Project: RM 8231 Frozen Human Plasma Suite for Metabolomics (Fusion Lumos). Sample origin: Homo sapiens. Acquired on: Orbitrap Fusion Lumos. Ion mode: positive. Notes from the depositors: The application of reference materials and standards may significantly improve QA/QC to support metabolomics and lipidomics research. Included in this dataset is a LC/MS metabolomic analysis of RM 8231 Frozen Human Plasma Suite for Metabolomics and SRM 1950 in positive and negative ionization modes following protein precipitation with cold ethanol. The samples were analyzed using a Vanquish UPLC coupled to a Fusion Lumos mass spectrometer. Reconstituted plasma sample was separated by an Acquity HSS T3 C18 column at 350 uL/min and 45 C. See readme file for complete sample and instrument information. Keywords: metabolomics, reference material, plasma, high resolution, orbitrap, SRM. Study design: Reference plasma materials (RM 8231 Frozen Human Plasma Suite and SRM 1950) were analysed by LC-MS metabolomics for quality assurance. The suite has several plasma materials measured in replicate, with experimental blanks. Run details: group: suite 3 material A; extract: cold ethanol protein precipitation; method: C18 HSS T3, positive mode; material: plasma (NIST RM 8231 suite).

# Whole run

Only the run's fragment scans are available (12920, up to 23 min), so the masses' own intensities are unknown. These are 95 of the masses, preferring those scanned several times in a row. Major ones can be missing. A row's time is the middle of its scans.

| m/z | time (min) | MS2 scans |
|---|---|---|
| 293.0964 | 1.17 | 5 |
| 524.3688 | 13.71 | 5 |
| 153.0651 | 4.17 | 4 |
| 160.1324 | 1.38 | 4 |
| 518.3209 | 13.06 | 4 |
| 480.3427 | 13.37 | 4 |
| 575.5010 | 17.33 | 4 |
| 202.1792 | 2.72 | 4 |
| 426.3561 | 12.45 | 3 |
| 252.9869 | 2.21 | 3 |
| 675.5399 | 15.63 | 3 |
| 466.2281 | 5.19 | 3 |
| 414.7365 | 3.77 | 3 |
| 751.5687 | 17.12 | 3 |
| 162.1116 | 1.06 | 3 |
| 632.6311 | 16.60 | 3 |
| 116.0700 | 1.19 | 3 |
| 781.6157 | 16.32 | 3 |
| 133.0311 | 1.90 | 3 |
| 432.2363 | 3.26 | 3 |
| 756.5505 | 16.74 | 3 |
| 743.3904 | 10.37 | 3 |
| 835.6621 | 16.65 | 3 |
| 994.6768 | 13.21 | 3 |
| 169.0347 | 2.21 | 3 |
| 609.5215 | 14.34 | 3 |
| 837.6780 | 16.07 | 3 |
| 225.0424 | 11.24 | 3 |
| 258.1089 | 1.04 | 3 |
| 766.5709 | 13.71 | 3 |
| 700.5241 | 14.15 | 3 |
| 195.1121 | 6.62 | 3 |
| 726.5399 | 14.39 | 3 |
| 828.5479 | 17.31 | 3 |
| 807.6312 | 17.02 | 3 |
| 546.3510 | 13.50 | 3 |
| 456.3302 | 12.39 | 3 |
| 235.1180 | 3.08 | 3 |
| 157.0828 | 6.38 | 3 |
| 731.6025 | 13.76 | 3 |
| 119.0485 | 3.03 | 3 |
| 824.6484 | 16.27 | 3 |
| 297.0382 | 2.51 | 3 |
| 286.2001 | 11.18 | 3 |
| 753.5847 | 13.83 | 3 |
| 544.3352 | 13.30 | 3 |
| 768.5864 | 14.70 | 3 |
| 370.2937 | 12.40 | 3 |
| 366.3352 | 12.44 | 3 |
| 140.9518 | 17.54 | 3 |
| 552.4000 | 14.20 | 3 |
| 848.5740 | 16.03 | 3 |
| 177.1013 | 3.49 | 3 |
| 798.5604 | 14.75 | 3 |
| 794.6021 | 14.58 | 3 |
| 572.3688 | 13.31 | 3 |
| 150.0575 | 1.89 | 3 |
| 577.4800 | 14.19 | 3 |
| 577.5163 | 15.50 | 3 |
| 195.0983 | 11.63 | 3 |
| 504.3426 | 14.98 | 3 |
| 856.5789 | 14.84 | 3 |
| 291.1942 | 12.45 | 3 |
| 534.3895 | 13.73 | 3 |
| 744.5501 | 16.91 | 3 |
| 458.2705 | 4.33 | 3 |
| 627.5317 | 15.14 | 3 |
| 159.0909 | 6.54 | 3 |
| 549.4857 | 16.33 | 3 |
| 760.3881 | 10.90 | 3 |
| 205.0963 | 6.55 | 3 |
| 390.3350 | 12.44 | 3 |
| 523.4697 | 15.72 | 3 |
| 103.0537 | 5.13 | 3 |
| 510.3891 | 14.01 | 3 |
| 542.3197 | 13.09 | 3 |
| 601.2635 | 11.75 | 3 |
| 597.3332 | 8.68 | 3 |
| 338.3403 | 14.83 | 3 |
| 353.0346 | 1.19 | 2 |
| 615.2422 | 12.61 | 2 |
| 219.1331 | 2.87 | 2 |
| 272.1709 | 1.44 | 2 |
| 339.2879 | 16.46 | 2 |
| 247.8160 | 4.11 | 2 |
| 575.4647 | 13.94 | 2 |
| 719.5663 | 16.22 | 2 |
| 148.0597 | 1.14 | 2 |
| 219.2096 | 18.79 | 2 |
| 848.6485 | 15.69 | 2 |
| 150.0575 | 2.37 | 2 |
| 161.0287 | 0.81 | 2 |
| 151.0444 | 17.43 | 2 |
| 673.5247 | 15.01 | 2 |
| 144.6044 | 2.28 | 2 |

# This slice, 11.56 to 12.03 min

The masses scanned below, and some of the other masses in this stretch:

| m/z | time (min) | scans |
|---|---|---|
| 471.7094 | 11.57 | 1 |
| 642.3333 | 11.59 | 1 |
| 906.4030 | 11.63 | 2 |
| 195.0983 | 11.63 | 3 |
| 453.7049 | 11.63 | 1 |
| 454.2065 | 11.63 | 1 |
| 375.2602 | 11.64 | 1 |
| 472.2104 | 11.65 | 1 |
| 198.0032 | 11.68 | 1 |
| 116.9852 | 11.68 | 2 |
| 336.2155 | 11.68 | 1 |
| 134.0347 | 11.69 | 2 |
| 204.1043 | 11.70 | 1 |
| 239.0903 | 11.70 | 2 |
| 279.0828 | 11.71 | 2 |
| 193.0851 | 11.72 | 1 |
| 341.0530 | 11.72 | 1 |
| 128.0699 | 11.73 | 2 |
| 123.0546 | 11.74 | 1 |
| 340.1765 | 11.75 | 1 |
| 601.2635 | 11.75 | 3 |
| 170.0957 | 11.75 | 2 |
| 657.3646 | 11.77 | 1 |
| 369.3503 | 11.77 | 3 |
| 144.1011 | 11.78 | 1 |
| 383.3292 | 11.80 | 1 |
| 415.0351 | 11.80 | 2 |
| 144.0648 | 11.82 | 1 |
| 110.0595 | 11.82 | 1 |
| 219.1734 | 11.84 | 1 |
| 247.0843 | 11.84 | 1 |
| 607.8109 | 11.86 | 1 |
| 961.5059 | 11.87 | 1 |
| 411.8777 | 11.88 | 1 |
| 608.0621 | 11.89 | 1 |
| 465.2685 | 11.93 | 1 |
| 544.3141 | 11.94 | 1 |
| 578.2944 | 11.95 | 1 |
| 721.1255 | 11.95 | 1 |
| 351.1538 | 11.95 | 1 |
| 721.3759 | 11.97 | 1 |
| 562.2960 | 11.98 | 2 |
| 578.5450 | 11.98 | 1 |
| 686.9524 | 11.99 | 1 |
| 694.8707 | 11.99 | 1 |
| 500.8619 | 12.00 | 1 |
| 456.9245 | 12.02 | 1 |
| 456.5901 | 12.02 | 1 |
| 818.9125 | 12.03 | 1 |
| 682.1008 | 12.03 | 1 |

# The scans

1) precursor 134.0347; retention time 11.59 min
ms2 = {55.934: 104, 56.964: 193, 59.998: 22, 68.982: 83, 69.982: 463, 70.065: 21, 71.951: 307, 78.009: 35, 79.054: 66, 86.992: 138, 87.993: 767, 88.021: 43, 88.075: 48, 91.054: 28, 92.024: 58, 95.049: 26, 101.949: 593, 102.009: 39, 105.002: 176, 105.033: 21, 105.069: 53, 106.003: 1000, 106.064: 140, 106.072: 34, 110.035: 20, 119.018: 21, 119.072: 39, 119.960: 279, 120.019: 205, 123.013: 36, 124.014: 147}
Losses from the precursor: C2H4 to 106.003, C2H6O to 87.993. Fragments with one fitting formula: 79.054 C6H7+.

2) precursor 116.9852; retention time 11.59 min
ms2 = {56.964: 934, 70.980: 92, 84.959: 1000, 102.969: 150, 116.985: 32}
Reads as inorganic or metal-containing ion.

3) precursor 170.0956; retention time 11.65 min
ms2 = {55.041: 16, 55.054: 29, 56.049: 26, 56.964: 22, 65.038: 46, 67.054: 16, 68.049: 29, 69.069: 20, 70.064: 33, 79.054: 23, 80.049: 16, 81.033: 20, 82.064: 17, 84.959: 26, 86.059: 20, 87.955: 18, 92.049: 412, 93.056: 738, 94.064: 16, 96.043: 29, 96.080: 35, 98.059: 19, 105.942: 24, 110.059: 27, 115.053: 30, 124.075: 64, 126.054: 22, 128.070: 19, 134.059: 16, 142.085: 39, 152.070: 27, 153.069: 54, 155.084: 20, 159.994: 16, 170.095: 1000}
Composition C12H12N+; not identified further. Class: Benzene and substituted derivatives.
Peak assignments: m/z 170.095 C12H12N+ precursor; m/z 153.069 C12H9+ (NH3 lost); m/z 115.053 C9H7+ (C3H5N lost); m/z 93.056 C6H7N+•; m/z 92.049 C6H6N+ (C6H6 lost); m/z 70.064 C4H8N+; m/z 65.038 C5H5+

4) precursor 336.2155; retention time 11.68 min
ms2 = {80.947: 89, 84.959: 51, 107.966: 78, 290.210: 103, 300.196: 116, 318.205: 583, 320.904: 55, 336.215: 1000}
Losses from the precursor: H2O to 318.205, CH2O2 to 290.210.

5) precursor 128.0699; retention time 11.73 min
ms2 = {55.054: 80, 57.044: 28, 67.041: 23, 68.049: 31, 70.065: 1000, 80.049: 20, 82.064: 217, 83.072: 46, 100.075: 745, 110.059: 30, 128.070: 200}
Composition C6H10NO2+; not identified further.
Peak assignments: m/z 128.070 C6H10NO2+ precursor; m/z 100.075 C5H10NO+ (CO lost); m/z 82.064 C5H8N+ (CH2O2 lost); m/z 70.065 C4H8N+ (C2H2O2 lost); m/z 55.054 C4H7+ (C2H3NO2 lost)

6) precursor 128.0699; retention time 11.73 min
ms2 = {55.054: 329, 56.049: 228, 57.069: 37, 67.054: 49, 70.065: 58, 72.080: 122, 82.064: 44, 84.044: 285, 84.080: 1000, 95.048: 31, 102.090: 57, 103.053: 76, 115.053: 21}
Composition C6H10NO2+; not identified further.
Peak assignments: m/z 84.080 C5H10N+ (CO2 lost); m/z 84.044 C4H6NO+ (C2H4O lost); m/z 82.064 C5H8N+ (CH2O2 lost); m/z 72.080 C4H10N+ (C2O2 lost); m/z 70.065 C4H8N+ (C2H2O2 lost); m/z 67.054 C5H7+ (CH3NO2 lost); m/z 56.049 C3H6N+ (C3H4O2 lost); m/z 55.054 C4H7+ (C2H3NO2 lost)

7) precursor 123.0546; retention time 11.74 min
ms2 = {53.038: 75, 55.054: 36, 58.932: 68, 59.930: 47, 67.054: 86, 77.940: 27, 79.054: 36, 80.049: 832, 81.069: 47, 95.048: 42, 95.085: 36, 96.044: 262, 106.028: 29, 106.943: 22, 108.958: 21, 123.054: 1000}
[M+H]+ of C6H6N2O. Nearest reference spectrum Nicotinamide, NC(=O)c1cccnc1; the fit is partial, so an isomer is as likely. The spectrum does not separate it from Isonicotinamide (NC(=O)c1ccncc1). (Organoheterocyclic compounds / Pyridines and derivatives).
Peak assignments: m/z 123.054 C6H7N2O+ precursor; m/z 106.028 C6H4NO+ (NH3 lost); m/z 96.044 C5H6NO+ (HCN lost); m/z 80.049 C5H6N+ (HNCO lost); m/z 53.038 C4H5+ (C2H2N2O lost)

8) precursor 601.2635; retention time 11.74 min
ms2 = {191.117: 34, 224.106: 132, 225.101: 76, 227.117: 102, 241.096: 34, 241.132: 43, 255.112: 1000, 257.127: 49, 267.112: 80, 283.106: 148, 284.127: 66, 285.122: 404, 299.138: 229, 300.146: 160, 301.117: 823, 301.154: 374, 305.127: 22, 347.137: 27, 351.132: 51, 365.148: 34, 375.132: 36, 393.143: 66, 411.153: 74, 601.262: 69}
C33H37N4O7+; most likely C33H36N4O7 as [M+H]+. No structure assigned.
Peak assignments: m/z 601.262 C33H37N4O7+ precursor; m/z 411.153 C22H23N2O6+; m/z 393.143 C22H21N2O5+; m/z 351.132 C20H19N2O4+; m/z 301.117 C16H17N2O4+; m/z 300.146 C17H20N2O3+•; m/z 299.138 C17H19N2O3+; m/z 285.122 C16H17N2O3+; m/z 284.127 C17H18NO3+; m/z 283.106 C16H15N2O3+; m/z 257.127 C15H17N2O2+; m/z 255.112 C15H15N2O2+; m/z 241.132 C15H17N2O+; m/z 227.117 C14H15N2O+; m/z 225.101 C14H13N2O+; m/z 224.106 C15H14NO+

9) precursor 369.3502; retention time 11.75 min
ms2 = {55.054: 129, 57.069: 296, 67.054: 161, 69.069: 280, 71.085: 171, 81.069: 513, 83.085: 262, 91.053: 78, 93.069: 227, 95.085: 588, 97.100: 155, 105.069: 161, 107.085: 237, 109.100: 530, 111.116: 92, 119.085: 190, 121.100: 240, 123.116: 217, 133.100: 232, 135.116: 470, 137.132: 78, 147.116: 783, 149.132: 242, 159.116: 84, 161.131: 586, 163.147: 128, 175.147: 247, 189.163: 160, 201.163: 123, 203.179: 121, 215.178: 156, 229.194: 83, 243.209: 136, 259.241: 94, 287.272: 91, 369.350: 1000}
Composition C27H45+; not identified further. Class: Steroids and steroid derivatives.
Peak assignments: m/z 369.350 C27H45+ precursor; m/z 287.272 C21H35+ (C6H10 lost); m/z 243.209 C18H27+; m/z 229.194 C17H25+; m/z 215.178 C16H23+; m/z 203.179 C15H23+; m/z 201.163 C15H21+; m/z 189.163 C14H21+; m/z 175.147 C13H19+; m/z 163.147 C12H19+; m/z 161.131 C12H17+; m/z 159.116 C12H15+; m/z 149.132 C11H17+; m/z 147.116 C11H15+; m/z 137.132 C10H17+; m/z 135.116 C10H15+; m/z 133.100 C10H13+; m/z 123.116 C9H15+; m/z 121.100 C9H13+; m/z 119.085 C9H11+; m/z 111.116 C8H15+; m/z 109.100 C8H13+; m/z 107.085 C8H11+; m/z 105.069 C8H9+; m/z 97.100 C7H13+; m/z 95.085 C7H11+; m/z 93.069 C7H9+; m/z 91.053 C7H7+; m/z 83.085 C6H11+; m/z 81.069 C6H9+; m/z 71.085 C5H11+; m/z 69.069 C5H9+; m/z 67.054 C5H7+; m/z 57.069 C4H9+; m/z 55.054 C4H7+

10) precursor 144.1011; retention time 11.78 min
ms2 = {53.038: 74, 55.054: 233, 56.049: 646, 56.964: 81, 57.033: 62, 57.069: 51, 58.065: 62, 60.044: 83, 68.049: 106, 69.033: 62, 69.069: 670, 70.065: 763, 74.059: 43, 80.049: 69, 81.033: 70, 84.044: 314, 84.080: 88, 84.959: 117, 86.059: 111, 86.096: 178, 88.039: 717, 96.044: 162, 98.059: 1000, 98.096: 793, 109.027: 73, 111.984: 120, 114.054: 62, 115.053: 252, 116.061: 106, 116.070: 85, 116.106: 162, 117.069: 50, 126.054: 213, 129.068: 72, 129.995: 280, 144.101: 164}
Composition C7H14NO2+; not identified further.
Peak assignments: m/z 144.101 C7H14NO2+ precursor; m/z 116.106 C6H14NO+ (CO lost); m/z 116.070 C5H10NO2+ (C2H4 lost); m/z 114.054 C5H8NO2+ (C2H6 lost); m/z 98.096 C6H12N+ (CH2O2 lost); m/z 98.059 C5H8NO+ (C2H6O lost); m/z 96.044 C5H6NO+; m/z 88.039 C3H6NO2+ (C4H8 lost); m/z 86.096 C5H12N+ (C2H2O2 lost); m/z 86.059 C4H8NO+ (C3H6O lost); m/z 84.080 C5H10N+ (C2H4O2 lost); m/z 84.044 C4H6NO+ (C3H8O lost); m/z 81.033 C5H5O+; m/z 80.049 C5H6N+; m/z 74.059 C3H8NO+ (C4H6O lost); m/z 70.065 C4H8N+ (C3H6O2 lost); m/z 69.069 C5H9+ (C2H5NO2 lost); m/z 69.033 C4H5O+ (C3H9NO lost); m/z 68.049 C4H6N+ (C3H8O2 lost); m/z 60.044 C2H6NO+ (C5H8O lost); m/z 58.065 C3H8N+ (C4H6O2 lost); m/z 57.069 C4H9+ (C3H5NO2 lost); m/z 57.033 C3H5O+ (C4H9NO lost); m/z 56.049 C3H6N+ (C4H8O2 lost); m/z 55.054 C4H7+ (C3H7NO2 lost); m/z 53.038 C4H5+ (C3H9NO2 lost)

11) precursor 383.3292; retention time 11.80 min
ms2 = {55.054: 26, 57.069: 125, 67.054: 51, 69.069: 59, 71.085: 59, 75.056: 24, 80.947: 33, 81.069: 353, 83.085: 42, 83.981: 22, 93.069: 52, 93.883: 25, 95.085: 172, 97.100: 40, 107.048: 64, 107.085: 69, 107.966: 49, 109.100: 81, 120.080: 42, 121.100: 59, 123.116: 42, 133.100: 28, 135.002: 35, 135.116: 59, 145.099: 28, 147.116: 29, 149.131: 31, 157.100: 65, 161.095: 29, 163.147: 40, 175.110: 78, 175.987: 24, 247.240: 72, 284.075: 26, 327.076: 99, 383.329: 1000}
[M+H]+ of C27H42O; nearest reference CC(C)CCCC(C)C1CCC2C3=CC=C4CC(=O)CCC4(C)C3CCC21C, or a close isomer.
Peak assignments: m/z 383.329 C27H43O+ precursor; m/z 247.240 C18H31+; m/z 175.110 C12H15O+; m/z 163.147 C12H19+; m/z 161.095 C11H13O+; m/z 157.100 C12H13+; m/z 149.131 C11H17+; m/z 147.116 C11H15+; m/z 135.116 C10H15+; m/z 123.116 C9H15+; m/z 121.100 C9H13+; m/z 109.100 C8H13+; m/z 107.085 C8H11+; m/z 107.048 C7H7O+; m/z 97.100 C7H13+; m/z 95.085 C7H11+; m/z 93.069 C7H9+; m/z 83.085 C6H11+; m/z 81.069 C6H9+

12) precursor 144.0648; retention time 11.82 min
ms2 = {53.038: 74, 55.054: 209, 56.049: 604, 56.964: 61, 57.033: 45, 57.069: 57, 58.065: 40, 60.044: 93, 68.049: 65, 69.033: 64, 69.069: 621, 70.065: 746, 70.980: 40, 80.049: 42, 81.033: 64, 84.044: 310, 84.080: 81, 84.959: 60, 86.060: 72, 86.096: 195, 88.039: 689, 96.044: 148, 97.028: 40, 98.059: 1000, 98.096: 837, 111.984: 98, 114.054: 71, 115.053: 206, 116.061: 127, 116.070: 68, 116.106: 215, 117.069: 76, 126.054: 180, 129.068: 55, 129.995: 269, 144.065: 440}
Composition C6H10NO3+; not identified further.
Peak assignments: m/z 144.065 C6H10NO3+ precursor; m/z 126.054 C6H8NO2+ (H2O lost); m/z 116.070 C5H10NO2+ (CO lost); m/z 114.054 C5H8NO2+ (CH2O lost); m/z 98.059 C5H8NO+ (CH2O2 lost); m/z 96.044 C5H6NO+ (CH4O2 lost); m/z 88.039 C3H6NO2+ (C3H4O lost); m/z 86.060 C4H8NO+ (C2H2O2 lost); m/z 84.044 C4H6NO+ (C2H4O2 lost); m/z 81.033 C5H5O+ (CH5NO2 lost); m/z 80.049 C5H6N+ (CH2O2 + H2O lost); m/z 70.065 C4H8N+ (C2H2O3 lost); m/z 69.069 C5H9+ (CHNO3 lost); m/z 69.033 C4H5O+ (C2H5NO2 lost); m/z 68.049 C4H6N+ (C2H4O3 lost); m/z 60.044 C2H6NO+ (C4H4O2 lost); m/z 57.069 C4H9+ (C2HNO3 lost); m/z 57.033 C3H5O+ (C3H5NO2 lost); m/z 56.049 C3H6N+ (C3H4O3 lost); m/z 55.054 C4H7+ (C2H3NO3 lost); m/z 53.038 C4H5+ (C2H5NO3 lost)

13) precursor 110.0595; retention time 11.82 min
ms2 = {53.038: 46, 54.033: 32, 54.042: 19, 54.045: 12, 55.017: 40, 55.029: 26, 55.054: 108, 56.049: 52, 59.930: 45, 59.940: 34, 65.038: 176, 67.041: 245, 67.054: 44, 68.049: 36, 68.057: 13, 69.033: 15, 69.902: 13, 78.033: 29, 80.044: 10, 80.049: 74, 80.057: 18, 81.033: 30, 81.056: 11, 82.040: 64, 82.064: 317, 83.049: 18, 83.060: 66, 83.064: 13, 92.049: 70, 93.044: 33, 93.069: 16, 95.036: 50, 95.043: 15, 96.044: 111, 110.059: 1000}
C6H8NO+; most likely C6H7NO as [M+H]+. No structure assigned.
Peak assignments: m/z 110.059 C6H8NO+ precursor; m/z 96.044 C5H6NO+ (CH2 lost); m/z 95.036 C5H5NO+•; m/z 92.049 C6H6N+ (H2O lost); m/z 83.049 C5H7O+ (HCN lost); m/z 82.064 C5H8N+ (CO lost); m/z 81.033 C5H5O+ (CH3N lost); m/z 80.049 C5H6N+ (CH2O lost); m/z 78.033 C5H4N+ (CH4O lost); m/z 69.033 C4H5O+ (C2H3N lost); m/z 68.049 C4H6N+ (C2H2O lost); m/z 67.054 C5H7+ (HNCO lost); m/z 65.038 C5H5+ (CH3NO lost); m/z 56.049 C3H6N+ (C3H2O lost); m/z 55.054 C4H7+ (C2HNO lost); m/z 55.017 C3H3O+ (C3H5N lost); m/z 54.033 C3H4N+ (C3H4O lost); m/z 53.038 C4H5+ (C2H3NO lost)

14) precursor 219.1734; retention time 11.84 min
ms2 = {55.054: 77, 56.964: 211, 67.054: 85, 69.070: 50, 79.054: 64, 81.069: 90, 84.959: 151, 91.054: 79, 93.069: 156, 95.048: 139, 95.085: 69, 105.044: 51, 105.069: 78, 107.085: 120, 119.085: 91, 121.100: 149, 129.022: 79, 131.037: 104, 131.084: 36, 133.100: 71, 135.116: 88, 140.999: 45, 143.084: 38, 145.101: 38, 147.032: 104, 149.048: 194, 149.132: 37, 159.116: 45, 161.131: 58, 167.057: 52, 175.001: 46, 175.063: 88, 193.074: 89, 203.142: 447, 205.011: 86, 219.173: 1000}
Composition C15H23O+; not identified further.
Peak assignments: m/z 219.173 C15H23O+ precursor; m/z 203.142 C14H19O+ (CH4 lost); m/z 161.131 C12H17+ (C3H6O lost); m/z 159.116 C12H15+ (C3H8O lost); m/z 149.132 C11H17+ (C4H6O lost); m/z 145.101 C11H13+ (C4H10O lost); m/z 135.116 C10H15+ (C5H8O lost); m/z 133.100 C10H13+ (C5H10O lost); m/z 131.084 C10H11+ (C5H12O lost); m/z 121.100 C9H13+ (C6H10O lost); m/z 119.085 C9H11+; m/z 107.085 C8H11+; m/z 105.069 C8H9+; m/z 95.085 C7H11+; m/z 95.048 C6H7O+; m/z 93.069 C7H9+; m/z 91.054 C7H7+; m/z 81.069 C6H9+; m/z 79.054 C6H7+; m/z 69.070 C5H9+; m/z 67.054 C5H7+; m/z 55.054 C4H7+
Ranked candidates for C15H22O [M+H]+: Muurolladie-3-One, CC1=CC2C(CC1=O)C(C)=CCC2C(C)C: 23%; C=C1C=CC(C(C)C)CC(=O)C(C)=CCC1: 4%; none of these: 73%

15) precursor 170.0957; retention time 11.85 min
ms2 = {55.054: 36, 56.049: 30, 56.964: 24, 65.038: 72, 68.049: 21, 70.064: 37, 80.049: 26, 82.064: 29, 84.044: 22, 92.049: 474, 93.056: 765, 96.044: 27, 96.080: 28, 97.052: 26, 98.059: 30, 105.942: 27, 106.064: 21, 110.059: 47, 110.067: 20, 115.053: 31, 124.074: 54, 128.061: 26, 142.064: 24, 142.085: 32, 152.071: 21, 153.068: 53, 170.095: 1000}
Composition C12H12N+; not identified further. Class: Benzene and substituted derivatives.
Peak assignments: m/z 170.095 C12H12N+ precursor; m/z 153.068 C12H9+ (NH3 lost); m/z 115.053 C9H7+ (C3H5N lost); m/z 93.056 C6H7N+•; m/z 92.049 C6H6N+ (C6H6 lost); m/z 70.064 C4H8N+; m/z 65.038 C5H5+; m/z 55.054 C4H7+

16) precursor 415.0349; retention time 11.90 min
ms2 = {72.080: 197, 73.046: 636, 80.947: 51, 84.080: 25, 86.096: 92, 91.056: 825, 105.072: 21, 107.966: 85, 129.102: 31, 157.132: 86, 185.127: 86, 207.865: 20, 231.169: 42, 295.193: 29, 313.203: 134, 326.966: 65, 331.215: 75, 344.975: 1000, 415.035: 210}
Fragments with one fitting formula: 157.132 C8H17N2O+, 86.096 C5H12N+, 72.080 C4H10N+.

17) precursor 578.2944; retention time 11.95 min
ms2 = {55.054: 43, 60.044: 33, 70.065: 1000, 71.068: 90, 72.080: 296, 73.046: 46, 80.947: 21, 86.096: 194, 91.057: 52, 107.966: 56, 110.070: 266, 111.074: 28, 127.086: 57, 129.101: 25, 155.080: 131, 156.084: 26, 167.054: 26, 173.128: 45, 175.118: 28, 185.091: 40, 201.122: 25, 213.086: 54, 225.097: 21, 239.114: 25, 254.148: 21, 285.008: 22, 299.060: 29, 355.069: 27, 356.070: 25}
Fragments with one fitting formula: 155.080 C7H11N2O2+, 127.086 C6H11N2O+, 110.070 C5H8N3+, 86.096 C5H12N+, 72.080 C4H10N+, 70.065 C4H8N+.

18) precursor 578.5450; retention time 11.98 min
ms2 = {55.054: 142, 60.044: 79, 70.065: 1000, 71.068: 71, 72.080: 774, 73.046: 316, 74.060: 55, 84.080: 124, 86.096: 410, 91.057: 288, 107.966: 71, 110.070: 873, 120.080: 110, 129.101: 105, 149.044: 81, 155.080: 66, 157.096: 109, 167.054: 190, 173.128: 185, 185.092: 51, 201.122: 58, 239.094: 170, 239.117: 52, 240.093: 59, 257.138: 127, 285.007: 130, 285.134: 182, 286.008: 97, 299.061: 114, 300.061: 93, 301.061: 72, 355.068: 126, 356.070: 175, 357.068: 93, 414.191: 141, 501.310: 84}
Fragments with one fitting formula: 173.128 C8H17N2O2+, 157.096 C7H13N2O2+, 155.080 C7H11N2O2+, 129.101 C6H13N2O+, 120.080 C8H10N+, 110.070 C5H8N3+, 86.096 C5H12N+, 84.080 C5H10N+, 74.060 C3H8NO+, 72.080 C4H10N+, 70.065 C4H8N+, 60.044 C2H6NO+, 55.054 C4H7+.

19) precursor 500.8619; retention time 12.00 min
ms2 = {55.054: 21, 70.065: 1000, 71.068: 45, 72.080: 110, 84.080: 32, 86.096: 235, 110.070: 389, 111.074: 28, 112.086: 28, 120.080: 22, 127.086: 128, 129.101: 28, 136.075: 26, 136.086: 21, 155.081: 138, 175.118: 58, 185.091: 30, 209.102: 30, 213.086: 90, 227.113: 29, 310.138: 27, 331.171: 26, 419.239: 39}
Fragments with one fitting formula: 155.081 C7H11N2O2+, 127.086 C6H11N2O+, 110.070 C5H8N3+, 86.096 C5H12N+, 72.080 C4H10N+, 70.065 C4H8N+.

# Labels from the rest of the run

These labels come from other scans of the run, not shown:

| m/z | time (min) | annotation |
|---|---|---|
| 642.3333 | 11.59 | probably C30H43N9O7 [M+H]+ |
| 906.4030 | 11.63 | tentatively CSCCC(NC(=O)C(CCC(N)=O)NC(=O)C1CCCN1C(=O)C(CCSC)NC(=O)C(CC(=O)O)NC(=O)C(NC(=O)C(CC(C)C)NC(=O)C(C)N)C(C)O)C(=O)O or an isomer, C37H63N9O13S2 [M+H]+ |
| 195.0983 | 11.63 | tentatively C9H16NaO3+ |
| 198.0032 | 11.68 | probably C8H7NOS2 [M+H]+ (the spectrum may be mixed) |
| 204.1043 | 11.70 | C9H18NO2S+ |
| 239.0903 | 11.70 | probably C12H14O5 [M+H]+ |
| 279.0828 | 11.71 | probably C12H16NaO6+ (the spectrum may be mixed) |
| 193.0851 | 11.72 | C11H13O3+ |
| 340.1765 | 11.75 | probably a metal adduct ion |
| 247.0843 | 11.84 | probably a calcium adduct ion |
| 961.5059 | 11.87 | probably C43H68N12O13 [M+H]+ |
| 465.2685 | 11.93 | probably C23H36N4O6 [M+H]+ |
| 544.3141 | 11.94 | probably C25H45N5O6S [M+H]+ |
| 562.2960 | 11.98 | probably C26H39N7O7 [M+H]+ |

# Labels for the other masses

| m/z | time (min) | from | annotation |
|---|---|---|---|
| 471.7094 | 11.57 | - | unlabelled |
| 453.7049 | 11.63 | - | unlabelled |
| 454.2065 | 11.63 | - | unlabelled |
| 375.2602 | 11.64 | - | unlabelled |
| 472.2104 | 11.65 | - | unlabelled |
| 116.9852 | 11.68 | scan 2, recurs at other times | probably an inorganic or metal-containing ion (perhaps background, or a peak's tail) |
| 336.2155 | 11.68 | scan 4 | unlabelled |
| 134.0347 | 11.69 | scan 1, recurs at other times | unlabelled (perhaps background, or a peak's tail) |
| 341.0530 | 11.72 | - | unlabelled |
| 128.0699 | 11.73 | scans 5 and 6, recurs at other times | C6H10NO2+ (perhaps background, or a peak's tail) |
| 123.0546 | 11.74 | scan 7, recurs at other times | tentatively Nicotinamide or an isomer, C6H6N2O [M+H]+ (perhaps background, or a peak's tail) |
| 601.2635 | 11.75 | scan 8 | probably C33H36N4O7 [M+H]+ |
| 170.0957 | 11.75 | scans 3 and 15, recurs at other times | C12H12N+ (perhaps background, or a peak's tail) |
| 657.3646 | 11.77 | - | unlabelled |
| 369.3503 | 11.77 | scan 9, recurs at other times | C27H45+ (perhaps background, or a peak's tail) |
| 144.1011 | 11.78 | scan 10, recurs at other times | C7H14NO2+ (perhaps background, or a peak's tail) |
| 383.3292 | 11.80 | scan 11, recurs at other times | tentatively CC(C)CCCC(C)C1CCC2C3=CC=C4CC(=O)CCC4(C)C3CCC21C or an isomer, C27H42O [M+H]+ (perhaps background, or a peak's tail) |
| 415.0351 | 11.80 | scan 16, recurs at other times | unlabelled (perhaps background, or a peak's tail) |
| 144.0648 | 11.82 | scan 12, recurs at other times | C6H10NO3+ (perhaps background, or a peak's tail) |
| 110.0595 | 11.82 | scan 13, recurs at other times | probably C6H7NO [M+H]+ (perhaps background, or a peak's tail) |
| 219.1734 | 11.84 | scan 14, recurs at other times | C15H23O+ (perhaps background, or a peak's tail) |
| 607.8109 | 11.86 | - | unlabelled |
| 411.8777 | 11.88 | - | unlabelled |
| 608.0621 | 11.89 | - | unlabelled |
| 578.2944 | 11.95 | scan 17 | unlabelled |
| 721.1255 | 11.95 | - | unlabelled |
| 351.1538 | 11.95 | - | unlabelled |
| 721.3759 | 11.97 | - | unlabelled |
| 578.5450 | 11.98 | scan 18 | unlabelled |
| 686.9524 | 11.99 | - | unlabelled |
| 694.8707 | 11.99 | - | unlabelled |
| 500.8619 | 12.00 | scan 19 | unlabelled |
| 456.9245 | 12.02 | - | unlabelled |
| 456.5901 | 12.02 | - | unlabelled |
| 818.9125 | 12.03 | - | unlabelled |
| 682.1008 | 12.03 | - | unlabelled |